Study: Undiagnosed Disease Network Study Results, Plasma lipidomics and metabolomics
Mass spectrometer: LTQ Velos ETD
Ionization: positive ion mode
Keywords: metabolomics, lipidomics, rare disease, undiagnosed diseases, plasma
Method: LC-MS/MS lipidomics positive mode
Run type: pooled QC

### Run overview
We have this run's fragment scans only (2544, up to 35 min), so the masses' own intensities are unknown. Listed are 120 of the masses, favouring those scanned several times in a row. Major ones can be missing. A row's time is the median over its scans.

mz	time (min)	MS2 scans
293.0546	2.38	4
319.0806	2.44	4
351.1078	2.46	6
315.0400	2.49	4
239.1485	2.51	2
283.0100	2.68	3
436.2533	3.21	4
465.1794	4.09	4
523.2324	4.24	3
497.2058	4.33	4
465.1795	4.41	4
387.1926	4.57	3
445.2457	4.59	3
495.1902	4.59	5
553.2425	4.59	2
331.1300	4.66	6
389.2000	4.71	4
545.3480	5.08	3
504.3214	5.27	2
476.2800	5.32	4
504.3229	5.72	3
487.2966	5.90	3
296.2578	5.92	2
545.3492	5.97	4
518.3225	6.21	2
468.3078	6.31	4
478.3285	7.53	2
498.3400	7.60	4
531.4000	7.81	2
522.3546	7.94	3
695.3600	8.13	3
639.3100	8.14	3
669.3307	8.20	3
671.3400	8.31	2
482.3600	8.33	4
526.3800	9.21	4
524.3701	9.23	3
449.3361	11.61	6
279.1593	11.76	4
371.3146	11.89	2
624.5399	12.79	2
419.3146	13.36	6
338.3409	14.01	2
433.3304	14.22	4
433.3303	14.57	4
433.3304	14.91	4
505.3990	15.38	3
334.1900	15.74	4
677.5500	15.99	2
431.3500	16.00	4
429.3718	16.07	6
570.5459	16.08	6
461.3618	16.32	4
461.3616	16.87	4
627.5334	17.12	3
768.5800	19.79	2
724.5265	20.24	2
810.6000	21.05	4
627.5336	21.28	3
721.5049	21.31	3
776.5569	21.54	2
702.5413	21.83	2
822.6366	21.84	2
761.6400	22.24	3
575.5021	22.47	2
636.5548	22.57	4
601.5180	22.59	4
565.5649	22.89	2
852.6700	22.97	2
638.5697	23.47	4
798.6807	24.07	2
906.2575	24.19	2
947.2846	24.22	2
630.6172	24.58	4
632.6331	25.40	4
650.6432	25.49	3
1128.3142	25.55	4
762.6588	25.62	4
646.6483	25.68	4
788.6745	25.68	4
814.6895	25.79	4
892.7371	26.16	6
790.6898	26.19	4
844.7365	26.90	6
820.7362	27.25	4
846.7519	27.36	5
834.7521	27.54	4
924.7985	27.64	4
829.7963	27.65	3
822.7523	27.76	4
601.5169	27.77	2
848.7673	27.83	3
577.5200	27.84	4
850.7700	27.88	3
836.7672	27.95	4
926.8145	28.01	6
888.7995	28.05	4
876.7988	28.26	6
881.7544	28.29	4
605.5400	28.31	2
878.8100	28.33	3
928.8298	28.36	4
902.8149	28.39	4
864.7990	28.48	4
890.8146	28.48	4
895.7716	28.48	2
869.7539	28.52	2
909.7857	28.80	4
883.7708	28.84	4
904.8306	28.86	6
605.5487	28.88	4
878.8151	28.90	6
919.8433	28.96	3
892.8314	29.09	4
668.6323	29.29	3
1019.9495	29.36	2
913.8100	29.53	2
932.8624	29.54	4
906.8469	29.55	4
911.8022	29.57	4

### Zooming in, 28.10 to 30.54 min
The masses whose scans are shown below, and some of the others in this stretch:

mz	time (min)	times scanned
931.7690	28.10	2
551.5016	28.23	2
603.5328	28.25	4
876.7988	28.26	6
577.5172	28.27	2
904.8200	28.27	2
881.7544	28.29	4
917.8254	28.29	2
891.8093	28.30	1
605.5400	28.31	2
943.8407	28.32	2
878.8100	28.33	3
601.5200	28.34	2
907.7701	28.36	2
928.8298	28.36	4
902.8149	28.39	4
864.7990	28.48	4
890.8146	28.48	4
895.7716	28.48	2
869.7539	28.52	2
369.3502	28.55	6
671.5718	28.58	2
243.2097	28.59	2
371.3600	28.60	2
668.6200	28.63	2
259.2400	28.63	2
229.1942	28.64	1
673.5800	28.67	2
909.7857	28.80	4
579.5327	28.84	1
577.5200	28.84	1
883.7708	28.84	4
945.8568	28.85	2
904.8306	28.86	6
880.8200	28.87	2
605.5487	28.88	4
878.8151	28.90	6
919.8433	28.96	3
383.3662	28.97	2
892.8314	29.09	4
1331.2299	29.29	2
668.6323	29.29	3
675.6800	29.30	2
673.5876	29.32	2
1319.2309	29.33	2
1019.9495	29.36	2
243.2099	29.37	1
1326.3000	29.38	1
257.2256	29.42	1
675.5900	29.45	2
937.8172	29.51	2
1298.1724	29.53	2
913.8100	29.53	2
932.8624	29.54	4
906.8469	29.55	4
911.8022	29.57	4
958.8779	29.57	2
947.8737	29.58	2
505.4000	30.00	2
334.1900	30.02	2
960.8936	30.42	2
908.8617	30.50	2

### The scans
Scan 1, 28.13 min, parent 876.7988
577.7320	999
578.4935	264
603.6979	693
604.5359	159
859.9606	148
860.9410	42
Ion formula probably C55H106NO6+.

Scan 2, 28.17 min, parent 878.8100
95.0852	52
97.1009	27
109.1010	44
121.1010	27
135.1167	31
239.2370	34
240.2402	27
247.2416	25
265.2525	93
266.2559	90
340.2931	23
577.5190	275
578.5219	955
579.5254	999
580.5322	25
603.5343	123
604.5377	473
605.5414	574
Ion formula probably C55H108NO6+. This scan alone may not settle the call.

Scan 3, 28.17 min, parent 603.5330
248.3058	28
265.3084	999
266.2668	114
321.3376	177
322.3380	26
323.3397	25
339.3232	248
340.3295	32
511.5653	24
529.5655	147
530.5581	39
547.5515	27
The ion is C39H71O4+. This scan alone may not settle the call. Much of the strong signal is not assigned to this ion.

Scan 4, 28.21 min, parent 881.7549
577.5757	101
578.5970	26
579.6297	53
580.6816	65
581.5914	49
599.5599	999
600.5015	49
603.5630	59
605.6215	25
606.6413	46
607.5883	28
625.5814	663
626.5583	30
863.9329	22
Ion C55H102NaO6+, likely [M+Na]+ of C55H102O6; structure open. Likely class: Glycerolipids. This scan alone may not settle the call.
Peak formulas, by exact mass:
  m/z 599.5599 C37H75O5+

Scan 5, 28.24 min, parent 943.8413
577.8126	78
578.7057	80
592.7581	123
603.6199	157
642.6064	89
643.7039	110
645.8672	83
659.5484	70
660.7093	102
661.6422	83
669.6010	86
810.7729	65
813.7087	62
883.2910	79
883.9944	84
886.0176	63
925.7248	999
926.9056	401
Ion formula probably C59H111N2O6+. Another ion of the same compound would help confirm this.

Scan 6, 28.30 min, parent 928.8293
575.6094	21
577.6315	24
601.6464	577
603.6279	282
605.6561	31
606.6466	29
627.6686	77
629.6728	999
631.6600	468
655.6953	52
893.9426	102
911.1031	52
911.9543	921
Ion formula probably C59H110NO6+. This scan alone may not settle the call.

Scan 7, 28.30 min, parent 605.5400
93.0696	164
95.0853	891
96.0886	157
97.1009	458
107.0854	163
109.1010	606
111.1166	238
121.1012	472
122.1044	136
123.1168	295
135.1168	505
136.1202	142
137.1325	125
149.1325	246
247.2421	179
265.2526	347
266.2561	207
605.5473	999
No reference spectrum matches. Tentative formulas, best first: C41H69N2O+ 0.12. Small ions: 149.1325 C11H17+, 137.1325 C10H17+, 135.1168 C10H15+, 123.1168 C9H15+, 121.1012 C9H13+, 111.1166 C8H15+, 109.1010 C8H13+, 107.0854 C8H11+, 97.1009 C7H13+, 95.0853 C7H11+, 93.0696 C7H9+.

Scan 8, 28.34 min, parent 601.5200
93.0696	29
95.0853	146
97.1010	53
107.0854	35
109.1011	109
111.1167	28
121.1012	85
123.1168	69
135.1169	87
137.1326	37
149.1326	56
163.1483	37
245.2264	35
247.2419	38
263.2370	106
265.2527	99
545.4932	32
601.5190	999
Ion C39H69O4+, likely [M+H-H2O]+ of C39H70O5; structure open.
Peak formulas, by exact mass:
  m/z 93.0696 C7H9+
  m/z 95.0853 C7H11+
  m/z 97.1010 C7H13+
  m/z 107.0854 C8H11+
  m/z 109.1011 C8H13+
  m/z 111.1167 C8H15+
  m/z 121.1012 C9H13+
  m/z 123.1168 C9H15+
  m/z 135.1169 C10H15+
  m/z 137.1326 C10H17+
  m/z 149.1326 C11H17+
  m/z 163.1483 C12H19+
  m/z 245.2264 C18H29+
  m/z 247.2419 C18H31+
  m/z 263.2370 C18H31O+
  m/z 265.2527 C18H33O+
  m/z 545.4932 C36H65O3+ (C3H4O lost)
  m/z 601.5190 C39H69O4+ (precursor)

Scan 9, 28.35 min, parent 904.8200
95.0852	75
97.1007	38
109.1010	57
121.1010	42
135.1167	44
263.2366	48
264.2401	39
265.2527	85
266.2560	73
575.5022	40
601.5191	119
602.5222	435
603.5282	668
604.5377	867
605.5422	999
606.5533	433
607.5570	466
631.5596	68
The ion is C57H108NO6+. What was isolated is the M+2 isotope of that ion.

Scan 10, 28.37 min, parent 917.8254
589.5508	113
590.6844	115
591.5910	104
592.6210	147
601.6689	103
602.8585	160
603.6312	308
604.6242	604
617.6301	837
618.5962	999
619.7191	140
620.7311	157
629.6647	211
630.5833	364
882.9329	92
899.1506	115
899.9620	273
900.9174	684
Ion formula probably C57H109N2O6+. Another ion of the same compound would help confirm this.

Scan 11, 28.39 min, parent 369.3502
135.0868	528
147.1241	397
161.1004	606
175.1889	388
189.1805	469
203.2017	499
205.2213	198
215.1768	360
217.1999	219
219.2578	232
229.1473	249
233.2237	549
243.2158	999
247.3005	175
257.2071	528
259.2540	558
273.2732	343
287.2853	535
Ion formula probably C27H45+. This scan alone may not settle the call. Much of the strong signal is not assigned to this ion.

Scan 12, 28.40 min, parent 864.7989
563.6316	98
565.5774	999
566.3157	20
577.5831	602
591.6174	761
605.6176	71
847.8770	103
The ion is C54H106NO6+. This scan alone may not settle the call.

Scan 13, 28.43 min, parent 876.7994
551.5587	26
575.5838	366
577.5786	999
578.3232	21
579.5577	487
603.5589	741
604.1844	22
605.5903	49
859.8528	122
This mass peaks at the same time as that of scan 4, and together they fit one molecule, C55H102O6, as [M+Na]+ there and [M+NH4]+ here. That would make the ion C55H106NO6+.
Peak formulas, by exact mass:
  m/z 603.5589 C39H73NO3+•

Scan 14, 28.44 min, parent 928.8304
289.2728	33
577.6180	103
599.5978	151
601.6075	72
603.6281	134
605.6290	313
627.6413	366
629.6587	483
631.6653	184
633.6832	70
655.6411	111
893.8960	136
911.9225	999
Ion formula probably C59H110NO6+.

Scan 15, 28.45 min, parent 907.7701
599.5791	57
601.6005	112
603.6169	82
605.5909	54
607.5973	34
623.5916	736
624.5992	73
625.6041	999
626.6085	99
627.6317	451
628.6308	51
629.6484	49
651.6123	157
The ion is C57H104NaO6+. This scan alone may not settle the call.

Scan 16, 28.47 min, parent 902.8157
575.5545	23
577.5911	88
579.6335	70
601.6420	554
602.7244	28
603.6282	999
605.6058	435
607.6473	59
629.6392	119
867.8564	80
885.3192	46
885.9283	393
The ion is C57H108NO6+.

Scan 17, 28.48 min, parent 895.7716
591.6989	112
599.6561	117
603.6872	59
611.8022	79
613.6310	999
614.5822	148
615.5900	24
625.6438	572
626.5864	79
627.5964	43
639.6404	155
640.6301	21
The ion is C56H104NaO6+. This scan alone may not settle the call.

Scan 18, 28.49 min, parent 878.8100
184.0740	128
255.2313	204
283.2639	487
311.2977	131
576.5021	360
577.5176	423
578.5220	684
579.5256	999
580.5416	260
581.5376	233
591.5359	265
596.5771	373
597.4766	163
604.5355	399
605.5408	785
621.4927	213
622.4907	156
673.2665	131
The ion is C55H108NO6+. This scan alone may not settle the call.

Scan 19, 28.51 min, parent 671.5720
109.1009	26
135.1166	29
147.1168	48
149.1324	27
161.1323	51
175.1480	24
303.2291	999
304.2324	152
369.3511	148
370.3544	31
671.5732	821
A weak lead: CE 18:2, C45H76O2, [M+Na]+.
Peak formulas, by exact mass:
  m/z 147.1168 C11H15+
  m/z 161.1323 C12H17+
  m/z 303.2291 C18H32NaO2+
  m/z 369.3511 C27H45+
  m/z 671.5732 C45H76NaO2+ (precursor)

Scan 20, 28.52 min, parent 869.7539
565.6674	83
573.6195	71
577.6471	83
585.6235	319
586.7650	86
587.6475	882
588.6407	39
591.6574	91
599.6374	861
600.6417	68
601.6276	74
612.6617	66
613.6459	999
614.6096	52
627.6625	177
The ion is C54H102NaO6+. This scan alone may not settle the call.

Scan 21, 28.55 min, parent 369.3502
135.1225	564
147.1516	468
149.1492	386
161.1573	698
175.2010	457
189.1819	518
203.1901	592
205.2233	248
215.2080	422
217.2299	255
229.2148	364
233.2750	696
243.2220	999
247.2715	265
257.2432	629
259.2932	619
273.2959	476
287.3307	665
The ion is C27H45+. This scan alone may not settle the call. Much of the strong signal is not assigned to this ion.

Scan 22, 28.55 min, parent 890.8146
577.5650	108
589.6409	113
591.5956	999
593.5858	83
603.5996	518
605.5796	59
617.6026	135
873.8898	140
Ion formula probably C56H108NO6+. This scan alone may not settle the call.

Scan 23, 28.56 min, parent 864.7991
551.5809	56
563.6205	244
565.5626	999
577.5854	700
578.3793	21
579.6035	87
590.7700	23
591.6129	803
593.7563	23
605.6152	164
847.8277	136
Ion formula probably C54H106NO6+. This scan alone may not settle the call.

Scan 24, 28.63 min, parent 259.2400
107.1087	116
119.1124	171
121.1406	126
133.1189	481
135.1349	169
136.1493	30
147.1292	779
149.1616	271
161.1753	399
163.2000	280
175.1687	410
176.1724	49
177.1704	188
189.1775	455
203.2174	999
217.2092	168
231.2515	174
The ion is C19H31+. This scan alone may not settle the call. Much of the strong signal is not assigned to this ion.

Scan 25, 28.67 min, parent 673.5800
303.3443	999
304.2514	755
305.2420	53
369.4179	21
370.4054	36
Ion formula probably C45H76NaO2+. What was isolated is the M+2 isotope of that ion.

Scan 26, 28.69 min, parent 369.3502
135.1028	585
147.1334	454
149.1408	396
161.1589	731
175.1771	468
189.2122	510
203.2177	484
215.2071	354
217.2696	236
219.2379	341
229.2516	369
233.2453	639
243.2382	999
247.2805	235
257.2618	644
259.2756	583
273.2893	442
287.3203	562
Ion formula probably C27H45+. This scan alone may not settle the call. Much of the strong signal is not assigned to this ion.

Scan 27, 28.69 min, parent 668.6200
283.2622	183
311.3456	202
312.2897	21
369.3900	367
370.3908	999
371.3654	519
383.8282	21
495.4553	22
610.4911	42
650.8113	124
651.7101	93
Ion formula probably C41H82NO5+. This scan alone may not settle the call.

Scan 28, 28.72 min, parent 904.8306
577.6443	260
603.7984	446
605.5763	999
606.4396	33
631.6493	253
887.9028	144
Ion formula probably C57H110NO6+.

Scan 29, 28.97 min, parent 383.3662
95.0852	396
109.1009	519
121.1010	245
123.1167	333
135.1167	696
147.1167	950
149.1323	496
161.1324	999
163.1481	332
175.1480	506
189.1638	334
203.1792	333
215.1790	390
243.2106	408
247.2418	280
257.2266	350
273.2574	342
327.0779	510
The ion is C28H47+. Likely class: Steroids and steroid derivatives.
Peak formulas, by exact mass:
  m/z 95.0852 C7H11+
  m/z 109.1009 C8H13+
  m/z 121.1010 C9H13+
  m/z 123.1167 C9H15+
  m/z 135.1167 C10H15+
  m/z 147.1167 C11H15+
  m/z 149.1323 C11H17+
  m/z 161.1324 C12H17+
  m/z 163.1481 C12H19+
  m/z 175.1480 C13H19+
  m/z 189.1638 C14H21+ (C14H26 lost)
  m/z 203.1792 C15H23+ (C13H24 lost)
  m/z 215.1790 C16H23+ (C12H24 lost)
  m/z 243.2106 C18H27+ (C10H20 lost)
  m/z 247.2418 C18H31+ (C10H16 lost)
  m/z 257.2266 C19H29+ (C9H18 lost)
  m/z 273.2574 C20H33+ (C8H14 lost)
Candidates, with the chance of each:
  Campesterol, CC(C)C(C)CCC(C)C1CCC2C3CC=C4CC(O)CCC4(C)C3CCC12C as [M+H-H2O]+ (0.26)
  6alpha-hydroxycampestanol, CC(C)C(C)CCC(C)C1CCC2C3CC(O)C4CC(O)CCC4(C)C3CCC12C as [M+H-2H2O]+ (0.04)
  something else (0.70)

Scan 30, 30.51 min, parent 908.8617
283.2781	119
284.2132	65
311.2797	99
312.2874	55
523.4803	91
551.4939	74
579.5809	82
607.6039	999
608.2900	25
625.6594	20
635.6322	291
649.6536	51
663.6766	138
Ion C57H114NO6+, likely [M+NH4]+ of C57H110O6; structure open. Likely class: Glycerolipids.
Peak formulas, by exact mass:
  m/z 607.6039 C40H79O3+
  m/z 635.6322 C42H83O3+

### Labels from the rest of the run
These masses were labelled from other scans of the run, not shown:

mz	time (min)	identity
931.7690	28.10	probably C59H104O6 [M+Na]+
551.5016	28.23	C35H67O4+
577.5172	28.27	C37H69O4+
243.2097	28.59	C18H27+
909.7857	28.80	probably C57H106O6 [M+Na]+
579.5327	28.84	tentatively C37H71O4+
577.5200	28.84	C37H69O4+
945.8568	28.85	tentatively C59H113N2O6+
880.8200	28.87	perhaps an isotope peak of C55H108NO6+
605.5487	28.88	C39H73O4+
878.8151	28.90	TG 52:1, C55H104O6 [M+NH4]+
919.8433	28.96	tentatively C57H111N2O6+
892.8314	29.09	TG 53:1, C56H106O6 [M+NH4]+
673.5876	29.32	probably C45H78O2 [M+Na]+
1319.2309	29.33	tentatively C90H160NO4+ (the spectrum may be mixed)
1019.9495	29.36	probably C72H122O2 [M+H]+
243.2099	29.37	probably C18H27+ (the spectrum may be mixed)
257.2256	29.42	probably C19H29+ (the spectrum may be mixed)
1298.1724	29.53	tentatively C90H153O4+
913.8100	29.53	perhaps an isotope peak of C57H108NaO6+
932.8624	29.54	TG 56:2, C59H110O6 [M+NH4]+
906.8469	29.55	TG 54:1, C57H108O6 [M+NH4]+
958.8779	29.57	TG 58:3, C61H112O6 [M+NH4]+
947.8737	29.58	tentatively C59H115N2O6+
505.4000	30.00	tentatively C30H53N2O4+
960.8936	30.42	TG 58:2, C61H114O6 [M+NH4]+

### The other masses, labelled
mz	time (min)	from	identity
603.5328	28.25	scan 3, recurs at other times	probably C39H71O4+ (the spectrum may be mixed) (perhaps background, or a peak's tail)
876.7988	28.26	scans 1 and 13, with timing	probably [M+NH4]+ of the molecule that gives 881.7544 (C55H102O6)
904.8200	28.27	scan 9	perhaps an isotope peak of C57H108NO6+
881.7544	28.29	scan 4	probably C55H102O6 [M+Na]+
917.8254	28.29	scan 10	tentatively C57H109N2O6+
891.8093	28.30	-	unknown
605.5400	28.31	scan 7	unknown
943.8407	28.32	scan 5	tentatively C59H111N2O6+
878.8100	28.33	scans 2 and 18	tentatively C55H108NO6+
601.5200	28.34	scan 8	probably C39H70O5 [M+H-H2O]+
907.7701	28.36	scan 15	probably C57H104NaO6+
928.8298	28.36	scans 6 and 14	tentatively C59H110NO6+
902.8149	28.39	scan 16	probably C57H108NO6+
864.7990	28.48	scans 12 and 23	probably C54H106NO6+
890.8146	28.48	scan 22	tentatively C56H108NO6+
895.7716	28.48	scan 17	probably C56H104NaO6+
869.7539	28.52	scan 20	probably C54H102NaO6+
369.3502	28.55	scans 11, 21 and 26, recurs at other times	tentatively C27H45+ (the spectrum may be mixed) (perhaps background, or a peak's tail)
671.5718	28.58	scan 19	tentatively CE 18:2, C45H76O2 [M+Na]+
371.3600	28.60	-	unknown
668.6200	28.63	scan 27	tentatively C41H82NO5+
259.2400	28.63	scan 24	probably C19H31+ (the spectrum may be mixed)
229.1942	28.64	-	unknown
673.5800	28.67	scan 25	perhaps an isotope peak of C45H76NaO2+
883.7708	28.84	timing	probably [M+Na]+ of the molecule that gives 878.8151 (TG 52:1)
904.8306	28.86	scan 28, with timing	probably [M+NH4]+ of the molecule that gives 909.7857 (C57H106O6)
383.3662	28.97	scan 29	C28H47+
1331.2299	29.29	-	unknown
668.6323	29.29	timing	probably [M+NH4]+ of the molecule that gives 673.5876 (C45H78O2)
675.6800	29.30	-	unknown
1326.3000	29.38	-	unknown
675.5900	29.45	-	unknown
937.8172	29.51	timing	probably [M+Na]+ of the molecule that gives 932.8624 (TG 56:2)
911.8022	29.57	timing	probably [M+Na]+ of the molecule that gives 906.8469 (TG 54:1)
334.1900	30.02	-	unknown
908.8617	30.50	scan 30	probably C57H110O6 [M+NH4]+

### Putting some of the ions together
- At 28.29 min, 2 masses probably come from one molecule, C55H102O6: 881.7544 [M+Na]+ and 876.7988 [M+NH4]+.
- At 28.80 min, 2 masses probably come from one molecule, C57H106O6: 909.7857 [M+Na]+ and 904.8306 [M+NH4]+.
- At 28.90 min, 2 masses probably come from one molecule, TG 52:1 (C55H104O6): 878.8151 [M+NH4]+ and 883.7708 [M+Na]+.
- At 29.32 min, 2 masses probably come from one molecule, C45H78O2: 673.5876 [M+Na]+ and 668.6323 [M+NH4]+.
- At 29.54 min, 2 masses probably come from one molecule, TG 56:2 (C59H110O6): 932.8624 [M+NH4]+ and 937.8172 [M+Na]+.
- At 29.55 min, 2 masses probably come from one molecule, TG 54:1 (C57H108O6): 906.8469 [M+NH4]+ and 911.8022 [M+Na]+.